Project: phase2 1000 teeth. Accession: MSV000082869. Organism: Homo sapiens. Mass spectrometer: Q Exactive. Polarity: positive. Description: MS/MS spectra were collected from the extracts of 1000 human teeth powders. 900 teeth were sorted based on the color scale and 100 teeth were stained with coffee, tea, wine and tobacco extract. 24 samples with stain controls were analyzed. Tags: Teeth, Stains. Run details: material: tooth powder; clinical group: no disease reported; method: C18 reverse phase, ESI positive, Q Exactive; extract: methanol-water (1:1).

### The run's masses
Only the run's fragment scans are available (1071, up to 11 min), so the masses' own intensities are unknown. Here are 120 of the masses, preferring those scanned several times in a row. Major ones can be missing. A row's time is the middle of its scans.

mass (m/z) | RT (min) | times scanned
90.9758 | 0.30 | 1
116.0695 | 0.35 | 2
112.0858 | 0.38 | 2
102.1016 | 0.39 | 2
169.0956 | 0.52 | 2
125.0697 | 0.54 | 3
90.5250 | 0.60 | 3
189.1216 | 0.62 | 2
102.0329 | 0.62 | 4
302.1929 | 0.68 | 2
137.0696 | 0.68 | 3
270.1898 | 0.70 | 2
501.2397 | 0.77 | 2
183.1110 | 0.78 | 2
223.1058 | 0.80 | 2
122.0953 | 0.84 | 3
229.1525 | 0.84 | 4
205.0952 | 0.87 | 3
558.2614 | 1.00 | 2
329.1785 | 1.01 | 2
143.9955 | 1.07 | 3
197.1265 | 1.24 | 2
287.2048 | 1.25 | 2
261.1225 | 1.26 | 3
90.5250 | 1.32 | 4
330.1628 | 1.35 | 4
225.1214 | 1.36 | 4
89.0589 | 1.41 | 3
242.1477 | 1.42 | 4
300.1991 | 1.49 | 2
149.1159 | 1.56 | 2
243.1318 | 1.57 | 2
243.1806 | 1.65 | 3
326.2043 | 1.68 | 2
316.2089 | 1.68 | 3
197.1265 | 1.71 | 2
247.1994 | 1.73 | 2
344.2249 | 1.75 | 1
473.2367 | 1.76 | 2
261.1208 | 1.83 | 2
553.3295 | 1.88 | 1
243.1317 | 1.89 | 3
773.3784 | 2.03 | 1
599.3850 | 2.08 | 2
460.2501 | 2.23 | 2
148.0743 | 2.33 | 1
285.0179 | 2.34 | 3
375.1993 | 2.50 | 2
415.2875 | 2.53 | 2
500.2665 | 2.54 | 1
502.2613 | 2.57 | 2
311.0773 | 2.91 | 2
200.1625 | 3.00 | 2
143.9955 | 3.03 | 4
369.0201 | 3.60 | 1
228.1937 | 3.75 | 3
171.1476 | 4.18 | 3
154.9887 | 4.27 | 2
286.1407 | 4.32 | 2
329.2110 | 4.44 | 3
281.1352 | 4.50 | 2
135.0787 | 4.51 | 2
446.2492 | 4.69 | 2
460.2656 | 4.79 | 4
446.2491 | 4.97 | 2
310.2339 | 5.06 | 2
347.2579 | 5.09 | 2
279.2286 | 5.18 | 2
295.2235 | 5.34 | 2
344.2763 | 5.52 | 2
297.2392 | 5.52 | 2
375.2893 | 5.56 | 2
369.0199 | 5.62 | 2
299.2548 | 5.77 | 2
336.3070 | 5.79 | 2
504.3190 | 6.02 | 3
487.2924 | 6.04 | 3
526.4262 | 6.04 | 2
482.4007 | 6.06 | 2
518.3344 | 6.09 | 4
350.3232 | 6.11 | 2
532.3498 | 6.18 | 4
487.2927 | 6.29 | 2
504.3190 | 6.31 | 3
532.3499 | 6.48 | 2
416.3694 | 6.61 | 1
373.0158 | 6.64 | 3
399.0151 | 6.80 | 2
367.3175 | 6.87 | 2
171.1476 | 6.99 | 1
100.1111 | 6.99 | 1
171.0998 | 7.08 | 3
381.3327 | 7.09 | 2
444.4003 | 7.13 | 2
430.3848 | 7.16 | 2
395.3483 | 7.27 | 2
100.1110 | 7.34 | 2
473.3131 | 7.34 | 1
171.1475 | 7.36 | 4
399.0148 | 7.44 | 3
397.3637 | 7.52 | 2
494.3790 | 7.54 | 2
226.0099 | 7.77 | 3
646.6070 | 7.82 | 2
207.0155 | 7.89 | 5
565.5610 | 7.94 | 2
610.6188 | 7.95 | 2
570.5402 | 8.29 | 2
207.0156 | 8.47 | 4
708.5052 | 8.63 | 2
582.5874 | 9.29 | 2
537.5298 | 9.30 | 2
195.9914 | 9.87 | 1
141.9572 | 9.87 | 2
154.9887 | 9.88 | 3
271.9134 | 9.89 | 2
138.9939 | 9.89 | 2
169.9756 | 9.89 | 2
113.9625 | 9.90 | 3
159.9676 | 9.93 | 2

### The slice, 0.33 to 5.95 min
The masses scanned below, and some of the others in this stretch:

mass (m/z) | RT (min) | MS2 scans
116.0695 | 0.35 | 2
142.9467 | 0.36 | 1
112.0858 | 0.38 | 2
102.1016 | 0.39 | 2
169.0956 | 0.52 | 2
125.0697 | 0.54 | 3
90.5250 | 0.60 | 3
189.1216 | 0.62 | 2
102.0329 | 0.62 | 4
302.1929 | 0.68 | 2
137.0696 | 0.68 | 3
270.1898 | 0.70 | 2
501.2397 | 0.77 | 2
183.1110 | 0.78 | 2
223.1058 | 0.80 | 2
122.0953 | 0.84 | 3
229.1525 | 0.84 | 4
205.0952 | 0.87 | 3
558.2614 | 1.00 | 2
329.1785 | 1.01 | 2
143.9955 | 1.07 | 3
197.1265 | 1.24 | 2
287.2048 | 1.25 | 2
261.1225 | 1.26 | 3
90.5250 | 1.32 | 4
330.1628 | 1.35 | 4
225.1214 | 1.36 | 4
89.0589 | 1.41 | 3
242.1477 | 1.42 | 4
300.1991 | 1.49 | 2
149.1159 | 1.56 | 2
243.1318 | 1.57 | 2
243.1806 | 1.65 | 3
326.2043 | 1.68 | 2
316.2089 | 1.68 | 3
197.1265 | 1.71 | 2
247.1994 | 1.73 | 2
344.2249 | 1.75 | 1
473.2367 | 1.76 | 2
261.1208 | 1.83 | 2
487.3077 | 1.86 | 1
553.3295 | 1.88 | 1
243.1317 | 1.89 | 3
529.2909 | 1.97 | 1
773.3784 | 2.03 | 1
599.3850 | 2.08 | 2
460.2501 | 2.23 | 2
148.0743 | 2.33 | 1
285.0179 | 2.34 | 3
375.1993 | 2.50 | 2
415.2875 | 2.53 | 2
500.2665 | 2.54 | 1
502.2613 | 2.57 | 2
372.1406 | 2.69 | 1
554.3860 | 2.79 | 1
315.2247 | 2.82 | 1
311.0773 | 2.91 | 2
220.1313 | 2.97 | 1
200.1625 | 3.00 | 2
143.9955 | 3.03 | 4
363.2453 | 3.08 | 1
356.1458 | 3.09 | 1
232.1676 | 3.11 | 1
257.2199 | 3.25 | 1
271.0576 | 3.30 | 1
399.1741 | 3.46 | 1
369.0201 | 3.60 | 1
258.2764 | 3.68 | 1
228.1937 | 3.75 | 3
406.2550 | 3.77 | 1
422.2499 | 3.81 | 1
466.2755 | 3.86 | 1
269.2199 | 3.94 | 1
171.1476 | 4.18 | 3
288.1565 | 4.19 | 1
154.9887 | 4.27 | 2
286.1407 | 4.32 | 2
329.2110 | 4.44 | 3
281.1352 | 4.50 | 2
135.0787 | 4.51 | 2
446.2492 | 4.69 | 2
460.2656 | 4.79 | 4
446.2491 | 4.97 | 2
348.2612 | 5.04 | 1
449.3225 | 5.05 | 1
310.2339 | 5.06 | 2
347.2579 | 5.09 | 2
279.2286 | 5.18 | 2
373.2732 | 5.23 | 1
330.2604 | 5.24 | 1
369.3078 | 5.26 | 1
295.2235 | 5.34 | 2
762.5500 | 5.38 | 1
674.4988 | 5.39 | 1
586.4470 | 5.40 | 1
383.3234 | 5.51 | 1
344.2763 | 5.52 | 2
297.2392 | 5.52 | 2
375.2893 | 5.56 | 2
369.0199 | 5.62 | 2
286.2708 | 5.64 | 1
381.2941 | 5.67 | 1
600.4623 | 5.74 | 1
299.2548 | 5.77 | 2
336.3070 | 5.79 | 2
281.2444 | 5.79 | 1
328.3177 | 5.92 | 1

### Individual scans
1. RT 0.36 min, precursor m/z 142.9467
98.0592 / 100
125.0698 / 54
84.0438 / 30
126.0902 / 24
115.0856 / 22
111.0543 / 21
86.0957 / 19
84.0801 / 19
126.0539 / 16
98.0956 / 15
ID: No confident formula. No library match.

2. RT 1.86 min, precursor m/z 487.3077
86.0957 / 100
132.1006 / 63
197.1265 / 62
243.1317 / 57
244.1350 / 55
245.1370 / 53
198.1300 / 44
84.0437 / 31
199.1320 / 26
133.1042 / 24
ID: Best ion formula, uncertain: C23H43N4O7+.

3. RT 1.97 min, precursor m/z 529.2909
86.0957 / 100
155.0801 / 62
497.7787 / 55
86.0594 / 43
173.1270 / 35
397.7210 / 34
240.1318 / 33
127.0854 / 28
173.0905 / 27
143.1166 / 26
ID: Low-mass fragments fit 173.1270 C8H17N2O2+, 155.0801 C7H11N2O2+, 127.0854 C6H11N2O+, 86.0957 C5H12N+, 86.0594 C4H8NO+. Often a marker: 86.0957 (leucine or isoleucine immonium); isomers are possible. No confident formula. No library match.

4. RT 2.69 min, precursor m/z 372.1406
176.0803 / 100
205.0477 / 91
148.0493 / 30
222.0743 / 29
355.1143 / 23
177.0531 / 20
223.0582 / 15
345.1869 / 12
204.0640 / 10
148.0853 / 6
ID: Losses from the precursor: NH3 to 355.1143. Low-mass fragments fit 148.0853 C8H10N3+. Formula candidates: C13H22N7O4S+ 0.29. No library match.

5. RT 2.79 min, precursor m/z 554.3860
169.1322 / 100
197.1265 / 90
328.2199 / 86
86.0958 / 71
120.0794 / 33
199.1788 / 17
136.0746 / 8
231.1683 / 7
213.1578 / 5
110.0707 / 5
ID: Ion C28H52N5O6+, likely [M+H]+ of C28H51N5O6; structure open. Likely class: Polypeptides.

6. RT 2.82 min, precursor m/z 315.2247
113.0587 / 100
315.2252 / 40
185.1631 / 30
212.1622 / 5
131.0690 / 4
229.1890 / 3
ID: Ion C16H31N2O4+, likely [M+H]+ of C16H30N2O4; structure open.

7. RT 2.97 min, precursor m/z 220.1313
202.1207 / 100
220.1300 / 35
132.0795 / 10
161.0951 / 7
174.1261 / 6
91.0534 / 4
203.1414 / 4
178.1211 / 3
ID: Ion C13H18NO2+, likely [M+H]+ of C13H17NO2; structure open.
Chance of each structure for C13H17NO2 [M+H]+:
  14% N-[4-(2-methylpropyl)phenyl]-2-oxopropanamide, CC(=O)C(=O)Nc1ccc(CC(C)C)cc1
  86% other

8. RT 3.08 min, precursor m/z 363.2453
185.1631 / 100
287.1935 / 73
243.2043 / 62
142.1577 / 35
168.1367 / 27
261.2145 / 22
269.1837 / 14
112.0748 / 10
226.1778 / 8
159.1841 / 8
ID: Ion C17H35N2O6+, likely [M+H]+ of C17H34N2O6; structure open.
Chance of each structure for C17H34N2O6 [M+H]+:
  15% O=C(NCCCCCCCCCNC(=O)OCCCO)OCCCO (in silico)
  85% other

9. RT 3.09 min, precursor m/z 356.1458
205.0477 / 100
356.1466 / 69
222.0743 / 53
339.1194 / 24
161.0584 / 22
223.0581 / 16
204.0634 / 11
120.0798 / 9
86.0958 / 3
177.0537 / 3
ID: The ion is C20H22NO5+. Likely class: Flavonoids.

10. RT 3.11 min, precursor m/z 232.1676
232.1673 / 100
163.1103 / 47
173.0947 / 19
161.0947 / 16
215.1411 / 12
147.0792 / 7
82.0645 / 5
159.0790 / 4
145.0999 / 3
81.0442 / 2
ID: The ion is C15H22NO+.

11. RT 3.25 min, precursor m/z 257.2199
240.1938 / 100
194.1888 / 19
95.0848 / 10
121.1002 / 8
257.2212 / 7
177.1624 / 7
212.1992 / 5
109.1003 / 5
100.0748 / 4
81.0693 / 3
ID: Ion C14H29N2O2+, likely [M+H]+ of C14H28N2O2; structure open. Likely class: Fatty Acyls.
Chance of each structure:
  44% tetradecanediamide, NC(=O)CCCCCCCCCCCCC(N)=O as [M+H]+
  7% 13-cyanotridecanoic acid, N#CCCCCCCCCCCCCC(=O)O as [M+NH4]+
  49% other

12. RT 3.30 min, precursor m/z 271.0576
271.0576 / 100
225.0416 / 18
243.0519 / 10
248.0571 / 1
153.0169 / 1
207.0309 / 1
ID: Likely siloxane background ion.

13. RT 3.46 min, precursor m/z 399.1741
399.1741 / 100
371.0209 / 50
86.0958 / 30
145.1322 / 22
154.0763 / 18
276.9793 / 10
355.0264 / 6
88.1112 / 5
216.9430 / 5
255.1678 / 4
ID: Low-mass fragments fit 145.1322 C7H17N2O+, 88.1112 C5H14N+, 86.0958 C5H12N+. Often a marker: 86.0958 (leucine or isoleucine immonium); isomers are possible. No confident formula. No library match.

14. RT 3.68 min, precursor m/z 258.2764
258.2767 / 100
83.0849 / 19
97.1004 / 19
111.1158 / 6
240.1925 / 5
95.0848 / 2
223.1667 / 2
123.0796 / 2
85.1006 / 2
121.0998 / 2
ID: Best ion formula, uncertain: C16H36NO+.

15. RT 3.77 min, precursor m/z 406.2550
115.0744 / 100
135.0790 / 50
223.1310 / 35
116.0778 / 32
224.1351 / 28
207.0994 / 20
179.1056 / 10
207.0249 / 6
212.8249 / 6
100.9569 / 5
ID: Ion C23H36NO5+, likely [M+NH4]+ of C23H32O5; structure open. A better scan would help confirm this.
Chance of each structure for C23H32O5 [M+NH4]+:
  9% CCC(O)COc1ccc(C(C)(C)c2ccc(OCC(O)COC)cc2)cc1
  5% COCC(O)COc1ccc(C(C)(C)c2ccc(OCC(C)CO)cc2)cc1
  86% other

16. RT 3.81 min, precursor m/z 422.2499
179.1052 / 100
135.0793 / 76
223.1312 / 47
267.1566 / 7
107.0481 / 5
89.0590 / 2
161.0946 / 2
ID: The ion is C23H36NO6+. Likely class: Benzene and substituted derivatives.

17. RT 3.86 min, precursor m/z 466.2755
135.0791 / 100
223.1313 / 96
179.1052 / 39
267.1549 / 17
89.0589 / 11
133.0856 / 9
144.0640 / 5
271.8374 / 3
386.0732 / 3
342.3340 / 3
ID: Ion C25H40NO7+, likely [M+NH4]+ of C25H36O7; structure open. Likely class: Benzene and substituted derivatives.
Chance of each structure for C25H36O7 [M+NH4]+:
  21% CC(C)(c1ccc(OCCOCCO)cc1)c1ccc(OCCOCCOCCO)cc1 (in silico)
  79% other

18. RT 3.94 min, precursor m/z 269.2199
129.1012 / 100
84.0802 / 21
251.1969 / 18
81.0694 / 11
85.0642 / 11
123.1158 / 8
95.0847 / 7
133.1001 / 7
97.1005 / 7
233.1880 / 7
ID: The ion is C15H29N2O2+. Likely class: Carboxylic acids and derivatives.
Chance of each structure:
  14% Lys-C9:0, CCCCCCCCC(=O)NC(CCCCN)C(=O)O as [M+H-H2O]+ (in silico)
  3% N-(2-oxoazepan-3-yl)nonanamide, CCCCCCCCC(=O)NC1CCCCNC1=O as [M+H]+
  83% other

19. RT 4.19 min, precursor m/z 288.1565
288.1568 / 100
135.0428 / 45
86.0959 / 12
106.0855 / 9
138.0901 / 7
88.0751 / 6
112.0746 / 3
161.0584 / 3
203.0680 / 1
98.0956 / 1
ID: [M+H]+ of C17H21NO3, probably Piperanine, O=C(C=CCCc1ccc2c(c1)OCO2)N1CCCCC1. Likely class: Benzodioxoles.
Chance of each structure for C17H21NO3 [M+H]+:
  83% Piperanine, O=C(C=CCCc1ccc2c(c1)OCO2)N1CCCCC1
  17% other

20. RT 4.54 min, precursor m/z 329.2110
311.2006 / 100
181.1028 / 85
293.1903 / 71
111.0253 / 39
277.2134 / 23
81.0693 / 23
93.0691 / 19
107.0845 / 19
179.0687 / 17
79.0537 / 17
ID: Losses from the precursor: H2O to 311.2006, 2 H2O to 293.1903. Best ion formula, uncertain: C18H33O3S+.

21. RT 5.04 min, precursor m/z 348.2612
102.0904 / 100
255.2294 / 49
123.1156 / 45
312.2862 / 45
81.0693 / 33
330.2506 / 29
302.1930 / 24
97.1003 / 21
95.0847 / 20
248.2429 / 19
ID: Losses from the precursor: H2O to 330.2506. Low-mass fragments fit 123.1156 C9H15+, 102.0904 C5H12NO+, 97.1003 C7H13+, 95.0847 C7H11+, 81.0693 C6H9+. Formula candidates: C20H34N3O2+ 0.89. Top candidate: [M+H]+ of C20H33N3O2. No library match.

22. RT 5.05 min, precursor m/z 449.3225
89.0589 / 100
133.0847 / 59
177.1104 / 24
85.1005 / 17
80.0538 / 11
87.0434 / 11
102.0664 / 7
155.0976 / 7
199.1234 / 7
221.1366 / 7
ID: Low-mass fragments fit 133.0847 C6H13O3+, 89.0589 C4H9O2+, 87.0434 C4H7O2+, 85.1005 C6H13+. Often a marker: 133.0847 (polyethylene glycol unit), 89.0589 (polyethylene glycol unit); isomers are possible. No confident formula. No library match.

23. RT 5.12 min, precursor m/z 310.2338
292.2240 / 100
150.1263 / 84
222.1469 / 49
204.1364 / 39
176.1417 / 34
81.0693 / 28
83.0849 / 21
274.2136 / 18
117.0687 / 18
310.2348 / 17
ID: Losses from the precursor: H2O to 292.2240, 2 H2O to 274.2136. Ion C18H32NO3+, likely [M+H]+ of C18H31NO3; structure open.
Chance of each structure for C18H31NO3 [M+H]+:
  31% 8-(3-hydroxyimino-2-pentylcyclopenten-1-yl)octanoic acid, CCCCCC1=C(CCCCCCCC(=O)O)CCC1=NO
  69% other

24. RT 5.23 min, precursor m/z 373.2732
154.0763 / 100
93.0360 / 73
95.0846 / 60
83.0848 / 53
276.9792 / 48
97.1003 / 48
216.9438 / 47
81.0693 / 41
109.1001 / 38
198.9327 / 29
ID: Low-mass fragments fit 109.1001 C8H13+, 97.1003 C7H13+, 95.0846 C7H11+, 83.0848 C6H11+, 81.0693 C6H9+. Formula candidates: C21H41O3S+ 0.25. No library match.

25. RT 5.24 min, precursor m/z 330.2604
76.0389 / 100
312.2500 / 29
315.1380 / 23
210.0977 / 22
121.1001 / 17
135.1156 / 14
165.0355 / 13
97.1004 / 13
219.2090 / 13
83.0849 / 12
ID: Losses from the precursor: H2O to 312.2500. [M+H]+ of C18H35NO4; a weak lead is 3-hydroxyhexadecanoyl glycine, CCCCCCCCCCCCCC(O)CC(=O)NCC(=O)O or something close to it. Likely class: Carboxylic acids and derivatives.

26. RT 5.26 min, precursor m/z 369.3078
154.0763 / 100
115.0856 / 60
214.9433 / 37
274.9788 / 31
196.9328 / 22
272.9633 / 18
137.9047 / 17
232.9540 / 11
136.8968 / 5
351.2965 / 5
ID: [M+H-H2O]+ of C21H42N2O4; a weak lead is 3-hydroxyhexadecanoyl ornithine, CCCCCCCCCCCCCC(O)CC(=O)NC(CCCN)C(=O)O or something close to it. Likely class: Carboxylic acids and derivatives. A better scan would help confirm this.
Chance of each structure:
  6% 3-hydroxyhexadecanoyl ornithine, CCCCCCCCCCCCCC(O)CC(=O)NC(CCCN)C(=O)O as [M+H-H2O]+
  5% 3-hydroxy-N-[(3R)-2-oxopiperidin-3-yl]hexadecanamide, CCCCCCCCCCCCCC(O)CC(=O)NC1CCCNC1=O as [M+H]+
  89% other

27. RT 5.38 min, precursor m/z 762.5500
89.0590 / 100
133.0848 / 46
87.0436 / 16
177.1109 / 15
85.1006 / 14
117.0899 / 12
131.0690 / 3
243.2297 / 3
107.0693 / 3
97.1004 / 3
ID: Best ion formula, uncertain: C37H80NO14+. Likely class: Organooxygen compounds.
Chance of each structure for C37H76O14 [M+NH4]+:
  12% CCCCCCCCCCOCC(C)OCCOCCOCCOCCOCCOCCOCCOCCOCCOCCOCCOCCO (in silico)
  3% CCCCCCCCCCCOCCOCCOCCOCCOCCOCCOCCOCCOCCOCCOCCOCCOCCO
  85% other

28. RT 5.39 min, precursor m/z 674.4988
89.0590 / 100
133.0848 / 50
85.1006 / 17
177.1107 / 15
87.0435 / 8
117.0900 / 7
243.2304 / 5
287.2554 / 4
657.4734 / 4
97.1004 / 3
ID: [M+NH4]+ of C33H68O12; a weak lead is CCCCCCCCCCCOCCOCCOCCOCCOCCOCCOCCOCCOCCOCCOCCO or something close to it. Likely class: Organooxygen compounds.

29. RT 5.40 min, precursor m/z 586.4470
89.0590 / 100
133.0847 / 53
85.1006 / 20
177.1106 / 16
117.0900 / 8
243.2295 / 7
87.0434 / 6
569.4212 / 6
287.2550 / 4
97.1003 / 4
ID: [M+NH4]+ of C29H60O10; a weak lead is CCCCCCCCCCCOCCOCCOCCOCCOCCOCCOCCOCCOCCO or something close to it. Likely class: Organooxygen compounds.

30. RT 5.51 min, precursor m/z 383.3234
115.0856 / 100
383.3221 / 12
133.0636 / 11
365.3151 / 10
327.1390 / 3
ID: Ion C22H43N2O3+, likely [M+H]+ of C22H42N2O3; structure open. Likely class: Carboxylic acids and derivatives.
Chance of each structure for C22H42N2O3 [M+H]+:
  22% CCCCCCCCCCCCCCC(O)CC(=O)NC1CCCNC1=O (in silico)
  78% other

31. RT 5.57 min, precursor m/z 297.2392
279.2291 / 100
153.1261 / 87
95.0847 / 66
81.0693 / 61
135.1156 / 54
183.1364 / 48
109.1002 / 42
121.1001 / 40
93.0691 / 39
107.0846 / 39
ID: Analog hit: 8-hydroxy-8-(3-octyloxiran-2-yl)octanoic acid | CCCCCCCCC1OC1C(O)CCCCCCC(=O)O | [M+H]+ | delta -18.0106 | -H2O. Ion formula C18H33O3+. Likely change: water lost: an anhydro form, or an in-source dehydration ion of the same compound. The formula is firmer than the structure.

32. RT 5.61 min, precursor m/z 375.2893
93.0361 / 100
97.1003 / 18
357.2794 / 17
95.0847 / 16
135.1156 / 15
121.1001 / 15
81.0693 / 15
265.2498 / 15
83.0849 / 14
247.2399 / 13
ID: Formula only (level 4): C21H42O3S, [M+H]+.

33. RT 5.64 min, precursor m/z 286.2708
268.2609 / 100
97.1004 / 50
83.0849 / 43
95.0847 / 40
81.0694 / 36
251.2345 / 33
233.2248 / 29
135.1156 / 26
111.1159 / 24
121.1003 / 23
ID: The ion is C17H36NO2+. Likely class: Fatty Acyls.

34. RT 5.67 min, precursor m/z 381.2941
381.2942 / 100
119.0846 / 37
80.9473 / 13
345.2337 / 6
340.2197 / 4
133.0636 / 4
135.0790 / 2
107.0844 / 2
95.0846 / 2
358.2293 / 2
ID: Ion C21H42NaO4+, likely [M+Na]+ of C21H42O4; structure open. This ion alone may not settle the call.

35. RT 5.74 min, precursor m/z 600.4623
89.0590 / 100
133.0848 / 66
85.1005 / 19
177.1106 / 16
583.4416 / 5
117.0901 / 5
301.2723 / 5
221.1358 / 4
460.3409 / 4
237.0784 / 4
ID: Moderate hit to Polidocanol, CCCCCCCCCCCCOCCOCCOCCOCCOCCOCCOCCOCCOCCO; C30H62O10 as [M+NH4]+. The formula is firmer than the structure. Chain, branch and double-bond positions are not determined.

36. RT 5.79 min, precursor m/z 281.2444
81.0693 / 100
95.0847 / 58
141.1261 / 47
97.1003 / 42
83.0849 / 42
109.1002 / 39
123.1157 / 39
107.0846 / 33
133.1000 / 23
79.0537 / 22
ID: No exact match. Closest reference: FA 20:2 ([M+H]+ 309.2788), shifted by -28.0313 (-C2H4). Formula C18H32O2, [M+H]+. Probably C2H4 fewer (chain two carbons shorter); the site is not known. The link is tentative.

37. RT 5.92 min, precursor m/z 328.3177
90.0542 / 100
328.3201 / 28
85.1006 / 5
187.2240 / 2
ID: The ion is C20H42NO2+. Likely class: Carboxylic acids and derivatives.

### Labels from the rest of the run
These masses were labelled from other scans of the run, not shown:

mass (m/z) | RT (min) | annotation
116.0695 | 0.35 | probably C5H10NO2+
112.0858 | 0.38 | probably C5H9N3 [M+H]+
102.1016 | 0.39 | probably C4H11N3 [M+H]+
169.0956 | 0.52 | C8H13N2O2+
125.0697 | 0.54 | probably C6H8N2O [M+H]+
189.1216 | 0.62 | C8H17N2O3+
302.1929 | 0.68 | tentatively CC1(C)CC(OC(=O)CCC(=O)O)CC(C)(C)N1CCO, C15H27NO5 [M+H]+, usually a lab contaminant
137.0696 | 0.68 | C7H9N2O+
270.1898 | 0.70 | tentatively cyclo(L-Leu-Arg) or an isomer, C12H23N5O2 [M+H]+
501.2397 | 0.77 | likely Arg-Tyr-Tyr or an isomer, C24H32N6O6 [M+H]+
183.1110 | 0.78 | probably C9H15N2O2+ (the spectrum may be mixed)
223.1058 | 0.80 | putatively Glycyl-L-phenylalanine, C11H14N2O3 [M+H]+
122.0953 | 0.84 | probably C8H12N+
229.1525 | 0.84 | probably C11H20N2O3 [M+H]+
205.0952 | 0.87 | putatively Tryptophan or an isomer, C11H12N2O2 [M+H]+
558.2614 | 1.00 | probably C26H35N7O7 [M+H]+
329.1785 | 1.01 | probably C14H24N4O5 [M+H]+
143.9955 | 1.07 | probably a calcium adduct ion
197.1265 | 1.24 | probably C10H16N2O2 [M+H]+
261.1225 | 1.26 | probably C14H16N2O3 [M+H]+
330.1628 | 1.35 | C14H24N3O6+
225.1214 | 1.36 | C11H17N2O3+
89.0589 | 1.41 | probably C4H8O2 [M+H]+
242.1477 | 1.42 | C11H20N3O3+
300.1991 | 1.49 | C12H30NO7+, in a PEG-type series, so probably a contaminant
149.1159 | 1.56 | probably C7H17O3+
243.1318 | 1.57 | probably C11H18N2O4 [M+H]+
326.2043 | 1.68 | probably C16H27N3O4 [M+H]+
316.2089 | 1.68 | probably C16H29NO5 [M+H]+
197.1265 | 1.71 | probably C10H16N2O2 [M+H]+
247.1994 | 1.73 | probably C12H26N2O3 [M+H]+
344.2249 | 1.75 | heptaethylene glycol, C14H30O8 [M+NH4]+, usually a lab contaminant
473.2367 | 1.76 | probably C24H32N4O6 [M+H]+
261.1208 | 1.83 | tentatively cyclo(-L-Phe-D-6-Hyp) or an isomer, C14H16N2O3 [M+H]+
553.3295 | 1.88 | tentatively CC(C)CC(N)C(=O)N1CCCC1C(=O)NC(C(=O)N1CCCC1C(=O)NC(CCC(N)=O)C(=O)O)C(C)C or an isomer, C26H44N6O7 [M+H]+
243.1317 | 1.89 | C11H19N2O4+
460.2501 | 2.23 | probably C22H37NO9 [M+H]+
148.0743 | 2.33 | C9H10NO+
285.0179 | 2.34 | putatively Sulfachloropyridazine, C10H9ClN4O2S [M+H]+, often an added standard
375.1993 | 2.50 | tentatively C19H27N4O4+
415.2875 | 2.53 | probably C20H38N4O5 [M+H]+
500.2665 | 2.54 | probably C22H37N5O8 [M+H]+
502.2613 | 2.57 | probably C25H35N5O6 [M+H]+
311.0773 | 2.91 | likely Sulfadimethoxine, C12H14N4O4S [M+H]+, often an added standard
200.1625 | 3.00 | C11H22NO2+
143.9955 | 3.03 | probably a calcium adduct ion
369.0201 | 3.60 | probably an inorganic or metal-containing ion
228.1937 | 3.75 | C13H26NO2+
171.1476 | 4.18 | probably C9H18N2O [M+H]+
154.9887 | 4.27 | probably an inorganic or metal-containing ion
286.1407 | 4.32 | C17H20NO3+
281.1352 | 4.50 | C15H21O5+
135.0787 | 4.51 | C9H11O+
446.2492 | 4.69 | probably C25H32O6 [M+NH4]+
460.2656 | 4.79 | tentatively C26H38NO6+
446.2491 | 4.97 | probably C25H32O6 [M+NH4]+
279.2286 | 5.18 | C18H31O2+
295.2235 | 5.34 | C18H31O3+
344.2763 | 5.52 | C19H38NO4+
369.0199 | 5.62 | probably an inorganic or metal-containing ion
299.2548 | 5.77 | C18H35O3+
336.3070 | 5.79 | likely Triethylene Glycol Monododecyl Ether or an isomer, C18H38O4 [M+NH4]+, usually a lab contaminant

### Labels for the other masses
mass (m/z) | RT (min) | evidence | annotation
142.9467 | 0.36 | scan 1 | not assigned
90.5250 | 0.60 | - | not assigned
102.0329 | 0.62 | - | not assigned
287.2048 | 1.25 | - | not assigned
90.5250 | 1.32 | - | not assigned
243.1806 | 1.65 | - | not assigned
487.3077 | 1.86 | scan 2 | tentatively C23H43N4O7+
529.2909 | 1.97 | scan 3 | not assigned
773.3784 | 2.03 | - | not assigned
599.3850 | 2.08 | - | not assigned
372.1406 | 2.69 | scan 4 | not assigned
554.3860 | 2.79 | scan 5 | probably C28H51N5O6 [M+H]+
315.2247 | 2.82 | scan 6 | probably C16H30N2O4 [M+H]+
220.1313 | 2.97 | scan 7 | probably C13H17NO2 [M+H]+
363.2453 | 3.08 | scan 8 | probably C17H34N2O6 [M+H]+
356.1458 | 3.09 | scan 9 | C20H22NO5+
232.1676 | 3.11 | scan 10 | C15H22NO+
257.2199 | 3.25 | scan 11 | probably C14H28N2O2 [M+H]+
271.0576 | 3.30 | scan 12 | probably a siloxane background ion
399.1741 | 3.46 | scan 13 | not assigned
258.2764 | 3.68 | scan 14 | tentatively C16H36NO+
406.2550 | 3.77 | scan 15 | probably C23H32O5 [M+NH4]+
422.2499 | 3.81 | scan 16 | C23H36NO6+
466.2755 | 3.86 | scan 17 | probably C25H36O7 [M+NH4]+
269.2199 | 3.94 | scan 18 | C15H29N2O2+
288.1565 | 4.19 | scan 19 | likely Piperanine, C17H21NO3 [M+H]+
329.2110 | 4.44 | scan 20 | tentatively C18H33O3S+
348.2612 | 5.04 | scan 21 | not assigned
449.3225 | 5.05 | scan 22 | not assigned
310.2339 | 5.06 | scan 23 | probably C18H31NO3 [M+H]+
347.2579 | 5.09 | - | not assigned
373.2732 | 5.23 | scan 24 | not assigned
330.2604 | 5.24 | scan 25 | tentatively 3-hydroxyhexadecanoyl glycine or an isomer, C18H35NO4 [M+H]+
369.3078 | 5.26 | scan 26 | tentatively 3-hydroxyhexadecanoyl ornithine or an isomer, C21H42N2O4 [M+H-H2O]+
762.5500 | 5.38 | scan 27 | tentatively C37H80NO14+
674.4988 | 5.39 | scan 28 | tentatively CCCCCCCCCCCOCCOCCOCCOCCOCCOCCOCCOCCOCCOCCOCCO or an isomer, C33H68O12 [M+NH4]+, usually a lab contaminant
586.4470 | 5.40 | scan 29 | tentatively CCCCCCCCCCCOCCOCCOCCOCCOCCOCCOCCOCCOCCO or an isomer, C29H60O10 [M+NH4]+, usually a lab contaminant
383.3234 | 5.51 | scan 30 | probably C22H42N2O3 [M+H]+
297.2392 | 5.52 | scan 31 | C18H33O3+
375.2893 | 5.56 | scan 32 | probably C21H42O3S [M+H]+
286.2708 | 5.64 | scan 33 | C17H36NO2+
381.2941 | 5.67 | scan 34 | probably C21H42O4 [M+Na]+
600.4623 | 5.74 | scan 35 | tentatively Polidocanol or an isomer, C30H62O10 [M+NH4]+, usually a lab contaminant
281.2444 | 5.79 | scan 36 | probably C18H32O2 [M+H]+
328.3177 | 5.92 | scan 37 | C20H42NO2+